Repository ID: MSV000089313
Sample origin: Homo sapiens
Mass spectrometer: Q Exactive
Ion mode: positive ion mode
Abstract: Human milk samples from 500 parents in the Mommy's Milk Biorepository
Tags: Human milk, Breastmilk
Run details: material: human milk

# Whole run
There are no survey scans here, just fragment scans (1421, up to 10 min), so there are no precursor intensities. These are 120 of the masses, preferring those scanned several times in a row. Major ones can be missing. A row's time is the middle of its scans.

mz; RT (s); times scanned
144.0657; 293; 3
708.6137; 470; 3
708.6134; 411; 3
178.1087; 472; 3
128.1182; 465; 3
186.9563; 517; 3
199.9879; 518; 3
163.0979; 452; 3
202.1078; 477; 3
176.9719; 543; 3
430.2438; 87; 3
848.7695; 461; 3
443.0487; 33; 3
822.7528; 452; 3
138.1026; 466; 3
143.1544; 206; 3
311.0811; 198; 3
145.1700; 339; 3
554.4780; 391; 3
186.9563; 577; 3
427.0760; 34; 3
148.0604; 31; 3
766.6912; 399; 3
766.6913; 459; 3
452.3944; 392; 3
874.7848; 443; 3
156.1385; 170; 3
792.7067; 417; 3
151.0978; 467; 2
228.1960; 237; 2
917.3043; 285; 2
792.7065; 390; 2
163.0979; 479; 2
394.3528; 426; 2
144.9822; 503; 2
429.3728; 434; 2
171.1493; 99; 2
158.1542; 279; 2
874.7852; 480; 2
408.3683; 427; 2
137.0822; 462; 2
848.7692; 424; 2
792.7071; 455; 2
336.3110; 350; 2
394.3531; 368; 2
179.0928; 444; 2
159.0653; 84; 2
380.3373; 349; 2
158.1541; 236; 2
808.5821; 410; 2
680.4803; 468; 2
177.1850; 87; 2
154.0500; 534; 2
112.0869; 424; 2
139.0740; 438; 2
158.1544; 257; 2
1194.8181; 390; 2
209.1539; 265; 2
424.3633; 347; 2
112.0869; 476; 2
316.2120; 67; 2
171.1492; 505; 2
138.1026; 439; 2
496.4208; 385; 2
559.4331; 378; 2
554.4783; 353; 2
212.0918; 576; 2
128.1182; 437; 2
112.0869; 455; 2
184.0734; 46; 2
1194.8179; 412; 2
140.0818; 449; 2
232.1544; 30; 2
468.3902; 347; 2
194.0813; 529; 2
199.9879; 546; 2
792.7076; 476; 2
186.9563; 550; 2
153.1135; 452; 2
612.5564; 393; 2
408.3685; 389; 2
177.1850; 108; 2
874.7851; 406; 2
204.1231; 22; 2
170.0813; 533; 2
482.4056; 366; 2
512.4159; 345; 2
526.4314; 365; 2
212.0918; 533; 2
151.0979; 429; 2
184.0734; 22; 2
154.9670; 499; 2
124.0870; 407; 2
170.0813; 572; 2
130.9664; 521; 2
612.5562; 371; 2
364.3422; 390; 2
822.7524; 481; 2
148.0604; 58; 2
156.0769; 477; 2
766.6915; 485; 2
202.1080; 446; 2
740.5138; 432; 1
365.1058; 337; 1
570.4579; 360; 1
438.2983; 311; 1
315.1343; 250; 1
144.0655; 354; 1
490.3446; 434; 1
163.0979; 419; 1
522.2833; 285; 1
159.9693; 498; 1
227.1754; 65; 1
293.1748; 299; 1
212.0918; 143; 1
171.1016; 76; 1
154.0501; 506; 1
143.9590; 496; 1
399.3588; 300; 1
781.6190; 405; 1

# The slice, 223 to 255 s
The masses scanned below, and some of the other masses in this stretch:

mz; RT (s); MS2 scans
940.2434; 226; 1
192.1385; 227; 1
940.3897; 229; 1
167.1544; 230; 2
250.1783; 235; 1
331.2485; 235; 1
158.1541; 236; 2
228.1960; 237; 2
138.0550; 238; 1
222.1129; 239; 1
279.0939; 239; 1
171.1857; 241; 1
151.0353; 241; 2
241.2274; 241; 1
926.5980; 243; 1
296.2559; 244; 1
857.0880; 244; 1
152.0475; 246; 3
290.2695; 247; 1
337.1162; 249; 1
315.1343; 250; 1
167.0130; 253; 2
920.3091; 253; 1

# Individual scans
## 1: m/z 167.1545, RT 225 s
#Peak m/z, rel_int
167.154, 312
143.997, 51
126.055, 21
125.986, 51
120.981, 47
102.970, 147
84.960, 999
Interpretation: Best ion formula, uncertain: C10H19N2+. Another ion of the same compound would help confirm this. Much of the strong signal is not assigned to this ion.

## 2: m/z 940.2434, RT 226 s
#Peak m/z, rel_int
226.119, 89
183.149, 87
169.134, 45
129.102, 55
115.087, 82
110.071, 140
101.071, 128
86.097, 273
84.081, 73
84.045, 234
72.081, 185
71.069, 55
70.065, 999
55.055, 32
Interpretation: Small ions: 129.102 C6H13N2O+, 115.087 C5H11N2O+, 110.071 C5H8N3+, 101.071 C4H9N2O+, 86.097 C5H12N+, 84.081 C5H10N+, 84.045 C4H6NO+, 72.081 C4H10N+, 70.065 C4H8N+.

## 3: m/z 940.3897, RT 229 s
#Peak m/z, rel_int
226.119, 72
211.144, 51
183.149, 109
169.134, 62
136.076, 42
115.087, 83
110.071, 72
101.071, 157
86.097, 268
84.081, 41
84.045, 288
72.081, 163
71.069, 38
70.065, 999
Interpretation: Small ions: 169.134 C9H17N2O+, 115.087 C5H11N2O+, 110.071 C5H8N3+, 101.071 C4H9N2O+, 86.097 C5H12N+, 84.045 C4H6NO+, 72.081 C4H10N+, 70.065 C4H8N+.

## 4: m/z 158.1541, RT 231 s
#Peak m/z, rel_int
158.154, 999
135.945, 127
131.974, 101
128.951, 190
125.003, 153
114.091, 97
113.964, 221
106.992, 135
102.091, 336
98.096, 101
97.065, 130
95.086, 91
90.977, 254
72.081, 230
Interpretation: Ion C9H20NO+, likely [M+H]+ of C9H19NO; structure open.

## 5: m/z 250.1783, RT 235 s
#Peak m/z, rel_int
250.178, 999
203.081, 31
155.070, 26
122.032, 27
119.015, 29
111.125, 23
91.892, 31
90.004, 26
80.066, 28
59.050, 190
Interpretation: Best ion formula, uncertain: C13H25NNaO2+. Another ion of the same compound would help confirm this.

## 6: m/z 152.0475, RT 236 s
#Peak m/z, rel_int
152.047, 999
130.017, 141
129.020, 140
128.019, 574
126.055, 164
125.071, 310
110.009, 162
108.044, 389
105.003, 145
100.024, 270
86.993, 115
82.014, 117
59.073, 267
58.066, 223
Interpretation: Small ions: 108.044 C6H6NO+, 58.066 C3H8N+.

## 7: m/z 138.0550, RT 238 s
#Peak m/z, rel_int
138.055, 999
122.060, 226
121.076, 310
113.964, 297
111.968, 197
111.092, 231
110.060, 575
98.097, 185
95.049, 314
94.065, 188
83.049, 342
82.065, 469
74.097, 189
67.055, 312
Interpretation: Ion formula C7H8NO2+; adduct and structure open.

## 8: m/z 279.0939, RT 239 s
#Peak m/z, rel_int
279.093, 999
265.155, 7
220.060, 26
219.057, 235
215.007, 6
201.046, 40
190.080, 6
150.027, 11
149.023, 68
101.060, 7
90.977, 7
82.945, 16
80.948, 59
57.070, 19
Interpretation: Best ion formula, uncertain: C18H16OP+. A better scan would help confirm this.

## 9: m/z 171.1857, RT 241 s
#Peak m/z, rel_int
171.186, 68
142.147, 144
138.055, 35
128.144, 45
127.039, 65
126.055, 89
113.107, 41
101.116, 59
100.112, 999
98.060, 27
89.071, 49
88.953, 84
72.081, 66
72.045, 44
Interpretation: Ion C10H23N2+, likely [M+H]+ of C10H22N2; structure open.
Annotated peaks: 171.186 = C10H23N2+ (precursor); 128.144 = C8H18N+ loss of C2H5N; 113.107 = C6H13N2+ loss of C4H10; 100.112 = C6H14N+ loss of C4H9N; 72.081 = C4H10N+ loss of C6H13N

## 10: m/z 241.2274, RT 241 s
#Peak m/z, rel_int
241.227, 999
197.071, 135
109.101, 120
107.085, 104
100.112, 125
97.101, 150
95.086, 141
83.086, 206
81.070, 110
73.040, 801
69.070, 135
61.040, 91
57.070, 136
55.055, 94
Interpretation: Ion C14H29N2O+, likely [M+H]+ of C14H28N2O; structure open.
Annotated peaks: 241.227 = C14H29N2O+ (precursor); 109.101 = C8H13+ loss of C6H16N2O; 107.085 = C8H11+; 100.112 = C6H14N+ loss of C8H15NO; 97.101 = C7H13+ loss of C7H16N2O; 95.086 = C7H11+ loss of C7H18N2O; 83.086 = C6H11+ loss of C8H18N2O; 81.070 = C6H9+ loss of C8H20N2O; 73.040 = C2H5N2O+ loss of C12H24; 69.070 = C5H9+ loss of C9H20N2O; 57.070 = C4H9+ loss of C10H20N2O; 55.055 = C4H7+ loss of C10H22N2O

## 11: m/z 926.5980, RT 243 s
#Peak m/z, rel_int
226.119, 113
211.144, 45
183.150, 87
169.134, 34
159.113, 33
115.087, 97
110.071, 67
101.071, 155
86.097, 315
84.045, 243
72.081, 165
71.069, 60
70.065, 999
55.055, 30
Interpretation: Small ions: 115.087 C5H11N2O+, 110.071 C5H8N3+, 101.071 C4H9N2O+, 86.097 C5H12N+, 84.045 C4H6NO+, 72.081 C4H10N+, 70.065 C4H8N+.

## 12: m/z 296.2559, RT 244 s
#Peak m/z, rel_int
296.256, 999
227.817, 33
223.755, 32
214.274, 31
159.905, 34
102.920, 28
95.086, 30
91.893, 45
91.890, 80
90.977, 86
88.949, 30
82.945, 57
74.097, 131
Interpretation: Best ion formula, uncertain: C16H35NNaO2+. Another ion of the same compound would help confirm this.

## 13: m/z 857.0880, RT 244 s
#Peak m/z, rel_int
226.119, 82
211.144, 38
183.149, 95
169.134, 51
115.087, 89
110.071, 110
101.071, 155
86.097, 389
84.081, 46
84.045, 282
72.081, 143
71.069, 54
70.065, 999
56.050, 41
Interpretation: Small ions: 169.134 C9H17N2O+, 115.087 C5H11N2O+, 110.071 C5H8N3+, 101.071 C4H9N2O+, 86.097 C5H12N+, 84.045 C4H6NO+, 72.081 C4H10N+, 70.065 C4H8N+.

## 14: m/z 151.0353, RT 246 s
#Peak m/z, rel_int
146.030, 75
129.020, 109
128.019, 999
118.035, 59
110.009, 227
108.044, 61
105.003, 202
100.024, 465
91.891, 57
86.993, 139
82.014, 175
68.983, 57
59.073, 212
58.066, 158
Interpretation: Reads as magnesium adduct ion (MgC5H7N2O2+). A better scan would help confirm this.

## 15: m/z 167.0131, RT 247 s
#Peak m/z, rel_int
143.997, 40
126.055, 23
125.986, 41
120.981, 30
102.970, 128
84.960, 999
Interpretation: Likely inorganic or metal-containing ion.

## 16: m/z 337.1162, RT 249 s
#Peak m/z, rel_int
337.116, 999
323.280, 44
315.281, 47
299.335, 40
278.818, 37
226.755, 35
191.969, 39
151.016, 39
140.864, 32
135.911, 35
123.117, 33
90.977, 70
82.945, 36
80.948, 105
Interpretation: Best ion formula, uncertain: C17H18N2NaO4+. Another ion of the same compound would help confirm this.

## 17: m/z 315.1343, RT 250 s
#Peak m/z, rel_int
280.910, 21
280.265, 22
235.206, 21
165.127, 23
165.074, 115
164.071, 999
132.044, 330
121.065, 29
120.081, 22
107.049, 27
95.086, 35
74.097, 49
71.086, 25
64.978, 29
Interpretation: [M+H]+ of C17H18N2O4, probably COC(=O)Nc1ccc(Cc2ccc(NC(=O)OC)cc2)cc1. Likely class: Benzene and substituted derivatives.
Annotated peaks: 164.071 = C9H10NO2+ loss of C8H9NO2; 132.044 = C8H6NO+ loss of C9H13NO3; 74.097 = C4H12N+
Structure candidates for C17H18N2O4 [M+H]+, most likely first: 73% COC(=O)Nc1ccc(Cc2ccc(NC(=O)OC)cc2)cc1; 27% something else

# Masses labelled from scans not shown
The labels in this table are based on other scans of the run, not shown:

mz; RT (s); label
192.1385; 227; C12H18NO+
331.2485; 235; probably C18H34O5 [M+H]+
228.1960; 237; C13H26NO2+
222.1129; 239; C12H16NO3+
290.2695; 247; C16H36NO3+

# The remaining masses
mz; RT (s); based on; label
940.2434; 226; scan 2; unknown
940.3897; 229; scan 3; unknown
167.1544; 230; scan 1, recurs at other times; tentatively C10H19N2+ (the spectrum may be mixed) (perhaps background, or a peak's tail)
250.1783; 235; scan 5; tentatively C13H25NNaO2+
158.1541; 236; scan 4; probably C9H19NO [M+H]+
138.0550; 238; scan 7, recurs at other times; probably C7H8NO2+ (perhaps background, or a peak's tail)
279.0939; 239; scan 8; tentatively C18H16OP+
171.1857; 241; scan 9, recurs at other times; probably C10H22N2 [M+H]+ (perhaps background, or a peak's tail)
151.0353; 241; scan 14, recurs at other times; probably a magnesium adduct ion (perhaps background, or a peak's tail)
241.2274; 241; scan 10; probably C14H28N2O [M+H]+
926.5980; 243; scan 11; unknown
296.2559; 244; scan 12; tentatively C16H35NNaO2+
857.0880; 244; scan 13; unknown
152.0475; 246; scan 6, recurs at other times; unknown (perhaps background, or a peak's tail)
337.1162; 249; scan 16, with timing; probably [M+Na]+ of the molecule that gives 315.1343 (likely COC(=O)Nc1ccc(Cc2ccc(NC(=O)OC)cc2)cc1), usually a lab contaminant
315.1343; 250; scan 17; likely COC(=O)Nc1ccc(Cc2ccc(NC(=O)OC)cc2)cc1, C17H18N2O4 [M+H]+, usually a lab contaminant
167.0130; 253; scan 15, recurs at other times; probably an inorganic or metal-containing ion (perhaps background, or a peak's tail)
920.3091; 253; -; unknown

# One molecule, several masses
- At 250 s, 2 masses probably come from one molecule, likely COC(=O)Nc1ccc(Cc2ccc(NC(=O)OC)cc2)cc1 (C17H18N2O4), usually a lab contaminant: 315.1343 [M+H]+ and 337.1162 [M+Na]+.